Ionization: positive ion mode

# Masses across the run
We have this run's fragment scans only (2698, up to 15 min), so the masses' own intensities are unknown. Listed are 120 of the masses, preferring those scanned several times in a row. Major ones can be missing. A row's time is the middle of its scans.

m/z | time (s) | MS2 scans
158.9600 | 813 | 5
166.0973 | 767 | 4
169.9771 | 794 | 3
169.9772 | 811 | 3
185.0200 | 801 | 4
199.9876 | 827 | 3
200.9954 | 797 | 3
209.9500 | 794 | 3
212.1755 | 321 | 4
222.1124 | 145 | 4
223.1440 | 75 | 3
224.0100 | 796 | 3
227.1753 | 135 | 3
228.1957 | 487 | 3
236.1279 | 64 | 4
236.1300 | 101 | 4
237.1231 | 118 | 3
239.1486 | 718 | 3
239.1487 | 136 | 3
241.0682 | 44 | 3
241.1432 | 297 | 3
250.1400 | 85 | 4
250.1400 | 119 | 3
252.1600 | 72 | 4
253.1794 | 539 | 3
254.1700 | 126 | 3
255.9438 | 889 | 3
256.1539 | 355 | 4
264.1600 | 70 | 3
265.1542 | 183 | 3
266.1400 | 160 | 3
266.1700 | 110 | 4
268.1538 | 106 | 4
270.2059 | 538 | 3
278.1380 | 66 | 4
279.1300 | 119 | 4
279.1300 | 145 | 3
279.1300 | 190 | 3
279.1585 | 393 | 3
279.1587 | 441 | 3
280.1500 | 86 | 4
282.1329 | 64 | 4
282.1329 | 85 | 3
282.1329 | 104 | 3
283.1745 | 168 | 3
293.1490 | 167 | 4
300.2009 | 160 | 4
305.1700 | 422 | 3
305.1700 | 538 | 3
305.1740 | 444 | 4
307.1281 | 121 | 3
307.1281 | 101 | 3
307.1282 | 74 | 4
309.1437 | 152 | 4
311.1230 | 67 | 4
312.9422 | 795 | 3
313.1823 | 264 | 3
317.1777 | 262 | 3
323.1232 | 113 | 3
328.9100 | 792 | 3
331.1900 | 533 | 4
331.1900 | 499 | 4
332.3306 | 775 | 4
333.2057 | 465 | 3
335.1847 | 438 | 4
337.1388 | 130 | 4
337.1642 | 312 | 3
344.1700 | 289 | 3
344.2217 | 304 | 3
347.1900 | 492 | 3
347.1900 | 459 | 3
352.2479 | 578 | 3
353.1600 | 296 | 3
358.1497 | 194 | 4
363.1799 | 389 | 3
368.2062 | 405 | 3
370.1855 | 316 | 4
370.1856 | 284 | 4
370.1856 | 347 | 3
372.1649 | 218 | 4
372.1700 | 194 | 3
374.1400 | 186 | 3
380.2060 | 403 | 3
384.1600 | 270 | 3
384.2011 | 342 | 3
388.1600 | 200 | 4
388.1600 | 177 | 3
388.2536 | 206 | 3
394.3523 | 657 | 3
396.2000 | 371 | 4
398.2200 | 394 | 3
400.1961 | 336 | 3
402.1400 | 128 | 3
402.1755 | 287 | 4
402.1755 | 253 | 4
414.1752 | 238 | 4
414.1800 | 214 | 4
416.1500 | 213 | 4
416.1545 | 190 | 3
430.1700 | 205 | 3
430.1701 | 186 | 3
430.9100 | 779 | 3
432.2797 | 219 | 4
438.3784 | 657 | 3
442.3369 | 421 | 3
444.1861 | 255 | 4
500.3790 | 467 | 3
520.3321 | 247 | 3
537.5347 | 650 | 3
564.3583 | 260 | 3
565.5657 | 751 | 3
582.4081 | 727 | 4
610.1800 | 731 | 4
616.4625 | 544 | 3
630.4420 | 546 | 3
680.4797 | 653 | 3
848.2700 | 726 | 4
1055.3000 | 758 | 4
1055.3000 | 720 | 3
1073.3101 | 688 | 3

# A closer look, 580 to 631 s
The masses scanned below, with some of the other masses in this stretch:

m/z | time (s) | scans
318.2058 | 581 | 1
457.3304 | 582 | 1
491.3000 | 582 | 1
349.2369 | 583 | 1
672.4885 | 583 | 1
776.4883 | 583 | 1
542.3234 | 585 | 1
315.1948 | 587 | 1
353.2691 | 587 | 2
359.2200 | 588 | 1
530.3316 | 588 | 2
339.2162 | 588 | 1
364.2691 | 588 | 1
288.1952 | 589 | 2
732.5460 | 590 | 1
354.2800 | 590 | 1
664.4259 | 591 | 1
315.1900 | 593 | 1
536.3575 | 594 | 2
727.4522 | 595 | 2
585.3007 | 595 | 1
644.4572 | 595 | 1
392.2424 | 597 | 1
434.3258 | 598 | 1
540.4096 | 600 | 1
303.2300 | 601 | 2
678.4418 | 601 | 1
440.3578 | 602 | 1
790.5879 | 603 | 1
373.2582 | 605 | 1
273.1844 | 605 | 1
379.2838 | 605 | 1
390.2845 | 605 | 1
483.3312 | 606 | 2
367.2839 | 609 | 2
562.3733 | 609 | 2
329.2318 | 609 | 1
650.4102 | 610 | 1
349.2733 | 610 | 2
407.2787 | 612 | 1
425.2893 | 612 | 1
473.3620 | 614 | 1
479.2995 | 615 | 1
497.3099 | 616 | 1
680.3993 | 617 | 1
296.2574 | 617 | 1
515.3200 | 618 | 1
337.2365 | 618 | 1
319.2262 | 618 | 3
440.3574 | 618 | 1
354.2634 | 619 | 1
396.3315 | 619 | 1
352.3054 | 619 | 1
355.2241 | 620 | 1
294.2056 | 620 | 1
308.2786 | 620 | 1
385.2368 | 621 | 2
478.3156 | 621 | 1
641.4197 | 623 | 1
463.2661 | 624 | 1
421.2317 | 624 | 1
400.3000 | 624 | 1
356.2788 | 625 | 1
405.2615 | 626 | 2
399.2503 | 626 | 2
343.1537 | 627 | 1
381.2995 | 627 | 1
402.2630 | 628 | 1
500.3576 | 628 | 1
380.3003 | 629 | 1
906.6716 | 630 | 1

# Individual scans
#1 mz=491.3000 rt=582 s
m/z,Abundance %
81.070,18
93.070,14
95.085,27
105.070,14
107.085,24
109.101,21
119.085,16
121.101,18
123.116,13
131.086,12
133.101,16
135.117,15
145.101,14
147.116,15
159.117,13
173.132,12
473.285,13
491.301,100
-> Likely formula C28H42O7 ([M+H]+, ion C28H43O7+). (p = 0.72).
Assigned peaks: m/z 81.070 C6H9+; m/z 93.070 C7H9+; m/z 95.085 C7H11+; m/z 105.070 C8H9+; m/z 107.085 C8H11+; m/z 109.101 C8H13+; m/z 119.085 C9H11+; m/z 123.116 C9H15+; m/z 131.086 C10H11+; m/z 135.117 C10H15+; m/z 147.116 C11H15+; m/z 159.117 C12H15+; m/z 173.132 C13H17+; m/z 491.301 C28H43O7+ (precursor)
Ranked candidates for C28H42O7 [M+H]+: Hemibrevetoxin B, C=CC=CCCC1OC2CCC3(C)OC4C(O)CC(CC(=C)C=O)OC4CC3OC2CCC1(C)O, p=0.20; other, p=0.80

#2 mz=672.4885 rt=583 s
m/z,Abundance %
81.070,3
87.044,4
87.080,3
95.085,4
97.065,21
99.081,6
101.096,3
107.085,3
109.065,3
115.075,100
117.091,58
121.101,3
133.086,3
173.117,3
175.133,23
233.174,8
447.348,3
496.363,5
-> Likely formula C33H66O12 ([M+NH4]+, ion C33H70NO12+). (p = 0.84).
Assigned peaks: m/z 87.044 C4H7O2+; m/z 97.065 C6H9O+; m/z 99.081 C6H11O+; m/z 115.075 C6H11O2+; m/z 117.091 C6H13O2+; m/z 175.133 C9H19O3+; m/z 233.174 C12H25O4+
Ranked candidates for C33H66O12 [M+NH4]+: CC(O)COC(C)COC(C)COC(C)COC(C)COC(C)COC(C)COC(C)COC(C)COC(C)COCC1CO1 (in silico), p=0.13; other, p=0.87

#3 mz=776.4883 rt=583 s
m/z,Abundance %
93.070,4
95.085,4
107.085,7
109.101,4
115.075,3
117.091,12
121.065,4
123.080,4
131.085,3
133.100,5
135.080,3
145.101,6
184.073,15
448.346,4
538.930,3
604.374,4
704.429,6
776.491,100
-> Fragments with one fitting formula: 135.080 C9H11O+, 131.085 C10H11+, 123.080 C8H11O+, 121.065 C8H9O+, 117.091 C6H13O2+, 109.101 C8H13+, 107.085 C8H11+, 95.085 C7H11+, 93.070 C7H9+. No formula scored well. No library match.

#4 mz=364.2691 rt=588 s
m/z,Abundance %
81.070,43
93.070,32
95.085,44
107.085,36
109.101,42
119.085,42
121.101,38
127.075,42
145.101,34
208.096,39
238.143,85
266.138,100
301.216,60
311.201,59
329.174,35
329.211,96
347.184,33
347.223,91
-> Ion formula C18H38NO6+; adduct and structure open. This scan alone may not settle the call.

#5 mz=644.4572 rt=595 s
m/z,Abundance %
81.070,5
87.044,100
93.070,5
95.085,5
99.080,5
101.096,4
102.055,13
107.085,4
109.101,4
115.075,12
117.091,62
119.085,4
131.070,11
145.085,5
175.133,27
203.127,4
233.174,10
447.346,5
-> Likely formula C31H62O12 ([M+NH4]+, ion C31H66NO12+). (p = 0.85).
Assigned peaks: m/z 81.070 C6H9+; m/z 87.044 C4H7O2+; m/z 93.070 C7H9+; m/z 95.085 C7H11+; m/z 99.080 C6H11O+; m/z 107.085 C8H11+; m/z 109.101 C8H13+; m/z 115.075 C6H11O2+; m/z 117.091 C6H13O2+; m/z 119.085 C9H11+; m/z 131.070 C6H11O3+; m/z 175.133 C9H19O3+; m/z 203.127 C10H19O4+; m/z 233.174 C12H25O4+

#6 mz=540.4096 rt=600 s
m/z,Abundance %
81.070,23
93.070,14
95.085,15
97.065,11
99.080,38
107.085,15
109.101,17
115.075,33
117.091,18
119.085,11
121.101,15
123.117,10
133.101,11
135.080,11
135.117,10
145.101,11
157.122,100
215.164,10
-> Likely formula C27H54O9 ([M+NH4]+, ion C27H58NO9+). This scan alone may not settle the call. (p = 0.86).
Assigned peaks: m/z 81.070 C6H9+; m/z 93.070 C7H9+; m/z 95.085 C7H11+; m/z 97.065 C6H9O+; m/z 99.080 C6H11O+; m/z 107.085 C8H11+; m/z 109.101 C8H13+; m/z 115.075 C6H11O2+; m/z 117.091 C6H13O2+; m/z 119.085 C9H11+; m/z 123.117 C9H15+; m/z 135.080 C9H11O+; m/z 135.117 C10H15+; m/z 157.122 C9H17O2+; m/z 215.164 C12H23O3+
Ranked candidates for C27H54O9 [M+NH4]+: C=CCOCC(C)OCC(C)OCC(C)OCC(C)OCC(C)OCC(C)OCC(C)OCC(C)O (in silico), p=0.10; other, p=0.90

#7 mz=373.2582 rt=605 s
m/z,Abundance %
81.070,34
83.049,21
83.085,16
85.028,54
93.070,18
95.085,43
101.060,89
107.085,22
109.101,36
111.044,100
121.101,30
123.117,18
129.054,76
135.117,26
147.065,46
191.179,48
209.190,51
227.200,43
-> Likely formula C20H36O6 ([M+H]+, ion C20H37O6+). (p = 0.81).
Assigned peaks: m/z 81.070 C6H9+; m/z 83.049 C5H7O+; m/z 83.085 C6H11+; m/z 85.028 C4H5O2+; m/z 93.070 C7H9+; m/z 95.085 C7H11+; m/z 101.060 C5H9O2+; m/z 107.085 C8H11+; m/z 109.101 C8H13+; m/z 111.044 C6H7O2+; m/z 123.117 C9H15+; m/z 129.054 C6H9O3+; m/z 135.117 C10H15+; m/z 147.065 C6H11O4+; m/z 191.179 C14H23+ (C6H14O6 lost); m/z 209.190 C14H25O+ (C6H12O5 lost); m/z 227.200 C14H27O2+ (C6H10O4 lost)

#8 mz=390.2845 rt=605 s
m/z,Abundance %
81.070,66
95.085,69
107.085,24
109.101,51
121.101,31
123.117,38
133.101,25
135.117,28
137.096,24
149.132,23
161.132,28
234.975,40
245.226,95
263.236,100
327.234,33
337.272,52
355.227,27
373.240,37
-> Elutes with scan 7, and the two masses fit one molecule, C20H36O6, as [M+H]+ there and [M+NH4]+ here. That would make the ion C20H40NO6+.
Assigned peaks: m/z 81.070 C6H9+; m/z 95.085 C7H11+; m/z 107.085 C8H11+; m/z 109.101 C8H13+; m/z 123.117 C9H15+; m/z 135.117 C10H15+; m/z 137.096 C9H13O+; m/z 149.132 C11H17+; m/z 161.132 C12H17+; m/z 245.226 C18H29+; m/z 263.236 C18H31O+

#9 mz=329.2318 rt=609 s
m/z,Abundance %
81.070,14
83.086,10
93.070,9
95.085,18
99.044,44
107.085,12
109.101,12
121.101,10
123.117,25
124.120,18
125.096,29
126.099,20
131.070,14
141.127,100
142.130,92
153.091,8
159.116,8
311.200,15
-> Best ion formula, uncertain: C18H33O5+. (p = 0.84).
Assigned peaks: m/z 81.070 C6H9+; m/z 83.086 C6H11+; m/z 93.070 C7H9+; m/z 95.085 C7H11+; m/z 99.044 C5H7O2+; m/z 107.085 C8H11+; m/z 109.101 C8H13+; m/z 123.117 C9H15+; m/z 125.096 C8H13O+; m/z 131.070 C6H11O3+ (C12H22O2 lost); m/z 141.127 C9H17O+ (C9H16O4 lost); m/z 153.091 C9H13O2+ (C9H20O3 lost); m/z 159.116 C12H15+

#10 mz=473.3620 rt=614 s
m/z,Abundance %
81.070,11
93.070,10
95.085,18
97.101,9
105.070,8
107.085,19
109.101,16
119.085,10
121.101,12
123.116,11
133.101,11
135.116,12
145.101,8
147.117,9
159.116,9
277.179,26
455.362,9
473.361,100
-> Ion formula C30H49O4+; adduct and structure open. (p = 1.00).
Assigned peaks: m/z 81.070 C6H9+; m/z 93.070 C7H9+; m/z 95.085 C7H11+; m/z 97.101 C7H13+; m/z 105.070 C8H9+; m/z 107.085 C8H11+; m/z 109.101 C8H13+; m/z 119.085 C9H11+; m/z 123.116 C9H15+; m/z 135.116 C10H15+; m/z 147.117 C11H15+; m/z 159.116 C12H15+; m/z 277.179 C17H25O3+ (C13H24O lost); m/z 473.361 C30H49O4+ (precursor)

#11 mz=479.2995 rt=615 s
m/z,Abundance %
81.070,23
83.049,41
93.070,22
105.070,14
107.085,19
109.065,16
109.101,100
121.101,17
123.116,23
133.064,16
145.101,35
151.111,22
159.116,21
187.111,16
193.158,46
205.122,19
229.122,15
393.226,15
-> Ion formula C27H43O7+; adduct and structure open. (p = 1.00).
Assigned peaks: m/z 81.070 C6H9+; m/z 83.049 C5H7O+; m/z 93.070 C7H9+; m/z 105.070 C8H9+; m/z 107.085 C8H11+; m/z 109.065 C7H9O+; m/z 109.101 C8H13+; m/z 123.116 C9H15+; m/z 133.064 C9H9O+; m/z 151.111 C10H15O+; m/z 159.116 C12H15+; m/z 187.111 C13H15O+; m/z 193.158 C13H21O+; m/z 205.122 C13H17O2+; m/z 229.122 C15H17O2+; m/z 393.226 C22H33O6+ (C5H10O lost)

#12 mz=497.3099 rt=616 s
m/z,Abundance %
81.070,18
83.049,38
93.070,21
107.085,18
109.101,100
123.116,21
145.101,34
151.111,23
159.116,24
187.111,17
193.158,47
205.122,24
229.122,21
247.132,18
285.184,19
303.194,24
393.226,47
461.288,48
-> Ion formula C27H45O8+; adduct and structure open. (p = 0.98).
Assigned peaks: m/z 81.070 C6H9+; m/z 83.049 C5H7O+; m/z 93.070 C7H9+; m/z 107.085 C8H11+; m/z 109.101 C8H13+; m/z 123.116 C9H15+; m/z 151.111 C10H15O+; m/z 159.116 C12H15+; m/z 187.111 C13H15O+; m/z 193.158 C13H21O+; m/z 205.122 C13H17O2+; m/z 229.122 C15H17O2+; m/z 247.132 C15H19O3+; m/z 303.194 C19H27O3+ (C8H18O5 lost); m/z 393.226 C22H33O6+ (C5H12O2 lost); m/z 461.288 C27H41O6+ (2 H2O lost)

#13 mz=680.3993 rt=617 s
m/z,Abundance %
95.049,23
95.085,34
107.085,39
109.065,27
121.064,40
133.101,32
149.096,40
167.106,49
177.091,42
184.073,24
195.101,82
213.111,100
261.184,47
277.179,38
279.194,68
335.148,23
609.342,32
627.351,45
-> Ion formula C36H58NO11+; adduct and structure open. (p = 0.98).
Assigned peaks: m/z 95.049 C6H7O+; m/z 95.085 C7H11+; m/z 107.085 C8H11+; m/z 109.065 C7H9O+; m/z 121.064 C8H9O+; m/z 149.096 C10H13O+; m/z 167.106 C10H15O2+; m/z 177.091 C11H13O2+; m/z 195.101 C11H15O3+; m/z 213.111 C11H17O4+; m/z 261.184 C17H25O2+; m/z 277.179 C17H25O3+; m/z 279.194 C17H27O3+; m/z 335.148 C18H23O6+; m/z 609.342 C36H49O8+; m/z 627.351 C36H51O9+ (2 H2O + NH3 lost)

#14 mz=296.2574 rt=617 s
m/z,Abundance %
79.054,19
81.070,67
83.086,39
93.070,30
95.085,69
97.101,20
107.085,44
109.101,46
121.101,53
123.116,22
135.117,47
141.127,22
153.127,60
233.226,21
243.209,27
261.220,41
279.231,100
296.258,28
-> Ion formula C18H34NO2+; adduct and structure open. (p = 1.00).
Assigned peaks: m/z 79.054 C6H7+; m/z 81.070 C6H9+; m/z 83.086 C6H11+; m/z 93.070 C7H9+; m/z 95.085 C7H11+; m/z 97.101 C7H13+ (C11H21NO2 lost); m/z 107.085 C8H11+ (C10H23NO2 lost); m/z 109.101 C8H13+ (C10H21NO2 lost); m/z 123.116 C9H15+ (C9H19NO2 lost); m/z 135.117 C10H15+ (C8H19NO2 lost); m/z 141.127 C9H17O+ (C9H17NO lost); m/z 153.127 C10H17O+ (C8H17NO lost); m/z 233.226 C17H29+ (CH5NO2 lost); m/z 261.220 C18H29O+ (H2O + NH3 lost); m/z 279.231 C18H31O2+ (NH3 lost); m/z 296.258 C18H34NO2+ (precursor)

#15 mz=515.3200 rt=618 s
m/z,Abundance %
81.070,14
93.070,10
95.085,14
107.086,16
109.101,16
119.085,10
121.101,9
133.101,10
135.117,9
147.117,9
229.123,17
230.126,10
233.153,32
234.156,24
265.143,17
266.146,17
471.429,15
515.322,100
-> Best ion formula, uncertain: C27H47O9+. Another ion of the same compound would help confirm this. (p = 0.84).
Assigned peaks: m/z 81.070 C6H9+; m/z 93.070 C7H9+; m/z 95.085 C7H11+; m/z 107.086 C8H11+; m/z 109.101 C8H13+; m/z 119.085 C9H11+; m/z 135.117 C10H15+; m/z 147.117 C11H15+; m/z 233.153 C15H21O2+; m/z 265.143 C15H21O4+; m/z 515.322 C27H47O9+ (precursor)

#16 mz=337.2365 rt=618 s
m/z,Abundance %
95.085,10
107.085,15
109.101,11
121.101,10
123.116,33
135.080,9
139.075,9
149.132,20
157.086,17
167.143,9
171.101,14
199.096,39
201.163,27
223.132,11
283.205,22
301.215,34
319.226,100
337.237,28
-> Ion formula C20H33O4+; adduct and structure open. (p = 1.00).
Assigned peaks: m/z 95.085 C7H11+; m/z 107.085 C8H11+; m/z 109.101 C8H13+; m/z 123.116 C9H15+; m/z 135.080 C9H11O+; m/z 139.075 C8H11O2+ (C12H22O2 lost); m/z 149.132 C11H17+ (C9H16O4 lost); m/z 157.086 C8H13O3+ (C12H20O lost); m/z 167.143 C11H19O+ (C9H14O3 lost); m/z 171.101 C9H15O3+ (C11H18O lost); m/z 199.096 C10H15O4+ (C10H18 lost); m/z 201.163 C15H21+ (C5H12O4 lost); m/z 223.132 C13H19O3+ (C7H14O lost); m/z 283.205 C20H27O+ (3 H2O lost); m/z 301.215 C20H29O2+ (2 H2O lost); m/z 319.226 C20H31O3+ (H2O lost); m/z 337.237 C20H33O4+ (precursor)

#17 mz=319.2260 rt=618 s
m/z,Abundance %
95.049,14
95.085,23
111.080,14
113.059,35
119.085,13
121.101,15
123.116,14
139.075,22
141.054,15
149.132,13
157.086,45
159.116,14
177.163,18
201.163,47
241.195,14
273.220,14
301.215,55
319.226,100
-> Ion formula C20H31O3+; adduct and structure open. (p = 1.00).
Assigned peaks: m/z 95.049 C6H7O+; m/z 95.085 C7H11+; m/z 111.080 C7H11O+; m/z 113.059 C6H9O2+; m/z 119.085 C9H11+; m/z 123.116 C9H15+ (C11H16O3 lost); m/z 139.075 C8H11O2+ (C12H20O lost); m/z 141.054 C7H9O3+ (C13H22 lost); m/z 149.132 C11H17+ (C9H14O3 lost); m/z 157.086 C8H13O3+ (C12H18 lost); m/z 159.116 C12H15+ (C8H16O3 lost); m/z 177.163 C13H21+ (C7H10O3 lost); m/z 201.163 C15H21+ (C5H10O3 lost); m/z 241.195 C18H25+ (C2H6O3 lost); m/z 273.220 C19H29O+ (CH2O2 lost); m/z 301.215 C20H29O2+ (H2O lost); m/z 319.226 C20H31O3+ (precursor)

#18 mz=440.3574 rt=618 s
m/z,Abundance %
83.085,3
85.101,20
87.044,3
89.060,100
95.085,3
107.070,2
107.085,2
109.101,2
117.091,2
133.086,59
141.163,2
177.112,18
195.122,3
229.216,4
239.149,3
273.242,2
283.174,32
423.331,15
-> Likely formula C22H46O7 ([M+NH4]+, ion C22H50NO7+). (p = 0.98).
Assigned peaks: m/z 85.101 C6H13+; m/z 89.060 C4H9O2+; m/z 177.112 C8H17O4+; m/z 229.216 C14H29O2+; m/z 283.174 C12H27O7+ (C10H23N lost); m/z 423.331 C22H47O7+ (NH3 lost)
Ranked candidates for C22H46O7 [M+NH4]+: CCCCCCCCCCOCCOCCOCCOCCOCCOCCO, p=0.45; CC(C)CCCCCCCOCCOCCOCCOCCOCCOCCO, p=0.06; other, p=0.49

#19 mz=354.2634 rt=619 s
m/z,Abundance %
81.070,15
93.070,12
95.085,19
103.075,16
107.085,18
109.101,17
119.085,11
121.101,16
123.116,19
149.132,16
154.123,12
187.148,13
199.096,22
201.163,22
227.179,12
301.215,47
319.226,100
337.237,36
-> Ion formula C20H36NO4+; adduct and structure open. (p = 1.00). Likely class: Prenol lipids.
Assigned peaks: m/z 81.070 C6H9+; m/z 93.070 C7H9+; m/z 95.085 C7H11+; m/z 103.075 C5H11O2+; m/z 107.085 C8H11+; m/z 109.101 C8H13+; m/z 119.085 C9H11+; m/z 123.116 C9H15+; m/z 149.132 C11H17+; m/z 154.123 C9H16NO+; m/z 187.148 C14H19+; m/z 199.096 C10H15O4+ (C10H21N lost); m/z 227.179 C17H23+; m/z 301.215 C20H29O2+ (2 H2O + NH3 lost); m/z 319.226 C20H31O3+ (H2O + NH3 lost); m/z 337.237 C20H33O4+ (NH3 lost)

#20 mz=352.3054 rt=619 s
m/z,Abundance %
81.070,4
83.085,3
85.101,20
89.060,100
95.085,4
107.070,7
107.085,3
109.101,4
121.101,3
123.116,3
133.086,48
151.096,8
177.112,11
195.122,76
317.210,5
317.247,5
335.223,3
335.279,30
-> Likely formula C18H38O5 ([M+NH4]+, ion C18H42NO5+). (p = 0.97). Likely class: Organooxygen compounds.
Assigned peaks: m/z 85.101 C6H13+; m/z 107.070 C4H11O3+; m/z 151.096 C6H15O4+; m/z 195.122 C8H19O5+ (C10H23N lost); m/z 335.279 C18H39O5+ (NH3 lost)
Ranked candidates for C18H38O5 [M+NH4]+: 2-[2-[2-(2-decoxyethoxy)ethoxy]ethoxy]ethanol, CCCCCCCCCCOCCOCCOCCOCCO, p=0.37; 2-[2-[2-[2-(8-methylnonoxy)ethoxy]ethoxy]ethoxy]ethanol, CC(C)CCCCCCCOCCOCCOCCOCCO, p=0.05; other, p=0.58

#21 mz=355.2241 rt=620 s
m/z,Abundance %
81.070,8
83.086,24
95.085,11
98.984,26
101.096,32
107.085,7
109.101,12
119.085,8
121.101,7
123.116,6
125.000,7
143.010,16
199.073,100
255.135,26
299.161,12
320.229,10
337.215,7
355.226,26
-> Likely formula C16H35O6P ([M+H]+, ion C16H36O6P+). (p = 0.96). Likely class: Organic phosphoric acids and derivatives.
Assigned peaks: m/z 81.070 C6H9+; m/z 83.086 C6H11+; m/z 95.085 C7H11+; m/z 98.984 H4O4P+; m/z 101.096 C6H13O+; m/z 107.085 C8H11+; m/z 109.101 C8H13+; m/z 119.085 C9H11+; m/z 123.116 C9H15+; m/z 125.000 C2H6O4P+; m/z 143.010 C2H8O5P+; m/z 199.073 C6H16O5P+ (C10H20O lost); m/z 255.135 C10H24O5P+ (C6H12O lost); m/z 299.161 C12H28O6P+ (C4H8 lost); m/z 355.226 C16H36O6P+ (precursor)
Ranked candidates for C16H35O6P [M+H]+: CCCCOCCOP(=O)(OCCCC)OCCOCCCC (in silico), p=0.22; other, p=0.78

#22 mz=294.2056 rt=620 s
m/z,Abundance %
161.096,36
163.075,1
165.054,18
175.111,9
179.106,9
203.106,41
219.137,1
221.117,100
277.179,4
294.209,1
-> Ion formula C17H28NO3+; adduct and structure open. (p = 1.00).
Assigned peaks: m/z 161.096 C11H13O+ (C6H15NO2 lost); m/z 165.054 C9H9O3+ (C8H19N lost); m/z 175.111 C12H15O+ (C5H13NO2 lost); m/z 179.106 C11H15O2+ (C6H13NO lost); m/z 221.117 C13H17O3+ (C4H11N lost); m/z 294.209 C17H28NO3+ (precursor)

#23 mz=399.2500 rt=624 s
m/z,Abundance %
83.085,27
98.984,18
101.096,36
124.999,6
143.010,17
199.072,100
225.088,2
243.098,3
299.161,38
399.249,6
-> Putatively Tri(butoxyethyl)phosphate (C18H39O7P, [M+H]+): CCCCOCCOP(=O)(OCCOCCCC)OCCOCCCC.
Assigned peaks: m/z 83.085 C6H11+; m/z 98.984 H4O4P+; m/z 101.096 C6H13O+ from *CCOCCCC; m/z 124.999 C2H6O4P+; m/z 143.010 C2H8O5P+; m/z 199.072 C6H16O5P+; m/z 225.088 C8H18O5P+ (C10H22O2 lost); m/z 243.098 C8H20O6P+ (C10H20O lost); m/z 299.161 C12H28O6P+ from *OP(=O)(OCCOCCCC)OCCOCCCC; m/z 399.249 C18H40O7P+ (precursor)

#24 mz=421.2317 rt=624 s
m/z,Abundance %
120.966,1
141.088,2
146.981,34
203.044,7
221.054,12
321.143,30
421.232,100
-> Appears at about the same time as scan 23, and together they fit one molecule, C18H39O7P, as [M+H]+ there and [M+Na]+ here. So this ion is probably C18H39NaO7P+.
Assigned peaks: m/z 141.088 C6H14NaO2+; m/z 146.981 C2H5NaO4P+; m/z 203.044 C6H13NaO4P+; m/z 221.054 C6H15NaO5P+; m/z 321.143 C12H27NaO6P+ (C6H12O lost); m/z 421.232 C18H39NaO7P+ (precursor)
Ranked candidates for C18H39O7P [M+Na]+: Tri(butoxyethyl)phosphate, CCCCOCCOP(=O)(OCCOCCCC)OCCOCCCC, p=0.17; other, p=0.83

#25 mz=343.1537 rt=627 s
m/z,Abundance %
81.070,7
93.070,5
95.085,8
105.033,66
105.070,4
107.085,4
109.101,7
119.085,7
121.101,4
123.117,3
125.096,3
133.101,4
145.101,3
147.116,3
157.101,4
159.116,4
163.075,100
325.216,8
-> Ion formula C20H23O5+; adduct and structure open. (p = 0.99). Likely class: Benzene and substituted derivatives.
Assigned peaks: m/z 81.070 C6H9+; m/z 93.070 C7H9+; m/z 95.085 C7H11+; m/z 105.033 C7H5O+; m/z 105.070 C8H9+; m/z 107.085 C8H11+; m/z 109.101 C8H13+; m/z 119.085 C9H11+; m/z 163.075 C10H11O2+ (C10H12O3 lost)

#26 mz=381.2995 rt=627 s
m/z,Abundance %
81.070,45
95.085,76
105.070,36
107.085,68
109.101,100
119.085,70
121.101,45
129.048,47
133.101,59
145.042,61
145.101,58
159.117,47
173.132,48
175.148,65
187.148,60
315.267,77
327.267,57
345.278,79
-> Ion formula C23H41O4+; adduct and structure open. (p = 0.92).
Assigned peaks: m/z 81.070 C6H9+; m/z 95.085 C7H11+; m/z 105.070 C8H9+; m/z 107.085 C8H11+; m/z 109.101 C8H13+; m/z 119.085 C9H11+; m/z 159.117 C12H15+; m/z 173.132 C13H17+; m/z 175.148 C13H19+; m/z 187.148 C14H19+; m/z 315.267 C22H35O+; m/z 327.267 C23H35O+ (3 H2O lost); m/z 345.278 C23H37O2+ (2 H2O lost)

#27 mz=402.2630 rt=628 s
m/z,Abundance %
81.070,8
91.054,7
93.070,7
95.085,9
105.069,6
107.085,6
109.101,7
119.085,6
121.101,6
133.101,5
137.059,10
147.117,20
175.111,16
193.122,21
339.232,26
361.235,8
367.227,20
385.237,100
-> Ion formula C24H36NO4+; adduct and structure open. (p = 1.00).
Assigned peaks: m/z 81.070 C6H9+; m/z 91.054 C7H7+; m/z 93.070 C7H9+; m/z 95.085 C7H11+; m/z 105.069 C8H9+; m/z 107.085 C8H11+; m/z 109.101 C8H13+; m/z 119.085 C9H11+; m/z 137.059 C8H9O2+; m/z 147.117 C11H15+; m/z 175.111 C12H15O+; m/z 193.122 C12H17O2+; m/z 339.232 C23H31O2+ (CH5NO2 lost); m/z 361.235 C22H33O4+ (C2H3N lost); m/z 367.227 C24H31O3+ (H2O + NH3 lost); m/z 385.237 C24H33O4+ (NH3 lost)

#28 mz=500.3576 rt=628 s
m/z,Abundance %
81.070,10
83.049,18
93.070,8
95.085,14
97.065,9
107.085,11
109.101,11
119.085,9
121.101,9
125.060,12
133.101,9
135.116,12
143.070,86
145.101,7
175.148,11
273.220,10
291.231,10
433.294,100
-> Likely formula C27H46O7 ([M+NH4]+, ion C27H50NO7+). (p = 0.98).
Assigned peaks: m/z 81.070 C6H9+; m/z 83.049 C5H7O+; m/z 93.070 C7H9+; m/z 95.085 C7H11+; m/z 97.065 C6H9O+; m/z 107.085 C8H11+; m/z 109.101 C8H13+; m/z 119.085 C9H11+; m/z 125.060 C7H9O2+; m/z 135.116 C10H15+; m/z 143.070 C7H11O3+; m/z 175.148 C13H19+; m/z 273.220 C19H29O+; m/z 291.231 C19H31O2+; m/z 433.294 C26H41O5+

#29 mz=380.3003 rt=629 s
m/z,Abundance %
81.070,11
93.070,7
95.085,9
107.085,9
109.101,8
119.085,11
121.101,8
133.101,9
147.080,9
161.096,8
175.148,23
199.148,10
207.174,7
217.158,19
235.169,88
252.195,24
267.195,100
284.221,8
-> Likely formula C19H38O6 ([M+NH4]+, ion C19H42NO6+). This scan alone may not settle the call. (p = 0.75).
Assigned peaks: m/z 81.070 C6H9+; m/z 93.070 C7H9+; m/z 95.085 C7H11+; m/z 107.085 C8H11+; m/z 109.101 C8H13+; m/z 119.085 C9H11+; m/z 147.080 C10H11O+; m/z 161.096 C11H13O+; m/z 175.148 C13H19+; m/z 199.148 C15H19+; m/z 207.174 C14H23O+; m/z 267.195 C16H27O3+; m/z 284.221 C16H30NO3+
Ranked candidates for C19H38O6 [M+NH4]+: 2-[2-[2-(2-undecoxyethoxy)ethoxy]ethoxy]acetic acid, CCCCCCCCCCCOCCOCCOCCOCC(=O)O, p=0.29; other, p=0.71

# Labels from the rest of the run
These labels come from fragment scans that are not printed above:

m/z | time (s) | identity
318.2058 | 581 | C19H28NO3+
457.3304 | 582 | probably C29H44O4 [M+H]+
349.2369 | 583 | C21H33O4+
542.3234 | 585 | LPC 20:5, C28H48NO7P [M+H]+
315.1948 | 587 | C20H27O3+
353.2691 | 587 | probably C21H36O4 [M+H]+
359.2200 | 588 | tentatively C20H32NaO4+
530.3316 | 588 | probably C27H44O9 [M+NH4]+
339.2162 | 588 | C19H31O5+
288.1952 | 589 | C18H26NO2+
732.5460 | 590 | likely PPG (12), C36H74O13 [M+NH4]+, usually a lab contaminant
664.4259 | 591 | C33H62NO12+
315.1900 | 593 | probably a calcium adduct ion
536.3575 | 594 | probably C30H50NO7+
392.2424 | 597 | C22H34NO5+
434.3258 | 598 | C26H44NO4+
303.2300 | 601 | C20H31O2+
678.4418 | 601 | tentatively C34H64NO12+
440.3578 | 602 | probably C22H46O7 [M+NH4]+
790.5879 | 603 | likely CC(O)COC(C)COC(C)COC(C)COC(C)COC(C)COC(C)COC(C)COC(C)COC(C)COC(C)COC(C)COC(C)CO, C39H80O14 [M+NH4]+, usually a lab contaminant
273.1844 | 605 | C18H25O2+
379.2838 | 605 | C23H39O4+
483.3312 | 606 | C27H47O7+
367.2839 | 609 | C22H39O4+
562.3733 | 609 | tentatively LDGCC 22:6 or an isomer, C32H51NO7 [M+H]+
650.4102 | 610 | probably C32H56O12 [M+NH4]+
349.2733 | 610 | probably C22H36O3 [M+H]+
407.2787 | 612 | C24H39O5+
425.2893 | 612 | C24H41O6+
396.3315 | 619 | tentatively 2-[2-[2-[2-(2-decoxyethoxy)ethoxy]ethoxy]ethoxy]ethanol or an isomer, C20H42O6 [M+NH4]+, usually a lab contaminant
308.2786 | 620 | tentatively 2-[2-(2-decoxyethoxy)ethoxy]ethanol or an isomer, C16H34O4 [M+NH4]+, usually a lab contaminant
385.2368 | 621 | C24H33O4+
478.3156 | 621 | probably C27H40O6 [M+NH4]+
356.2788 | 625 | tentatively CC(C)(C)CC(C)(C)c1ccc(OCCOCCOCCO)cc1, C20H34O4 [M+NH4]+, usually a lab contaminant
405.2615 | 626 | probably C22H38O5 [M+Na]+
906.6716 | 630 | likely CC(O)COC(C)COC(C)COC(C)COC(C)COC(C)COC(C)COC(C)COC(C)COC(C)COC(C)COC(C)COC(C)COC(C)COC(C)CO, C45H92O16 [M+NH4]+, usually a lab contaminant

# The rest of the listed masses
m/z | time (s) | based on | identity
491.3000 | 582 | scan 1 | probably C28H42O7 [M+H]+
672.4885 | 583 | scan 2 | probably C33H66O12 [M+NH4]+
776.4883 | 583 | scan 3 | not assigned
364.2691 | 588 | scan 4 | probably C18H38NO6+
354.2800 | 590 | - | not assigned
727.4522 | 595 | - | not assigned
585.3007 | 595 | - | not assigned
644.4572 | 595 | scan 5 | probably C31H62O12 [M+NH4]+
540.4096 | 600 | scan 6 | probably C27H54O9 [M+NH4]+
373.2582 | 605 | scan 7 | probably C20H36O6 [M+H]+
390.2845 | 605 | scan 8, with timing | probably [M+NH4]+ of the molecule that gives 373.2582 (C20H36O6)
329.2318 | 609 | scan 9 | tentatively C18H33O5+
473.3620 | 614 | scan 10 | C30H49O4+
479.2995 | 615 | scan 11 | C27H43O7+
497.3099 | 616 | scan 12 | C27H45O8+
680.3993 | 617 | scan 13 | C36H58NO11+
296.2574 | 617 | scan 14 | C18H34NO2+
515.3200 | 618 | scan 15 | tentatively C27H47O9+
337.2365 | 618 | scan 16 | C20H33O4+
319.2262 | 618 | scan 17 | C20H31O3+
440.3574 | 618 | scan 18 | probably C22H46O7 [M+NH4]+
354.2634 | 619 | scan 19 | C20H36NO4+
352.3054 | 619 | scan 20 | probably C18H38O5 [M+NH4]+
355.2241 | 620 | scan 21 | probably C16H35O6P [M+H]+
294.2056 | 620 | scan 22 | C17H28NO3+
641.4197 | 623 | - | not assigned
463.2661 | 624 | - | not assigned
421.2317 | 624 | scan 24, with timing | probably [M+Na]+ of the molecule that gives 399.2503 (putatively Tri(butoxyethyl)phosphate), usually a lab contaminant
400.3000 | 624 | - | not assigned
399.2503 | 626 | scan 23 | putatively Tri(butoxyethyl)phosphate, C18H39O7P [M+H]+, usually a lab contaminant
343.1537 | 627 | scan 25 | C20H23O5+
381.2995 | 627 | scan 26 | C23H41O4+
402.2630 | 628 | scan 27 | C24H36NO4+
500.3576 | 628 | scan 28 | probably C27H46O7 [M+NH4]+
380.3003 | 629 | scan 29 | probably C19H38O6 [M+NH4]+

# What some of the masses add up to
- At 605 s, 2 masses probably come from one molecule, C20H36O6: 373.2582 [M+H]+ and 390.2845 [M+NH4]+.
- At 626 s, 2 masses probably come from one molecule, putatively Tri(butoxyethyl)phosphate (C18H39O7P), usually a lab contaminant: 399.2503 [M+H]+ and 421.2317 [M+Na]+.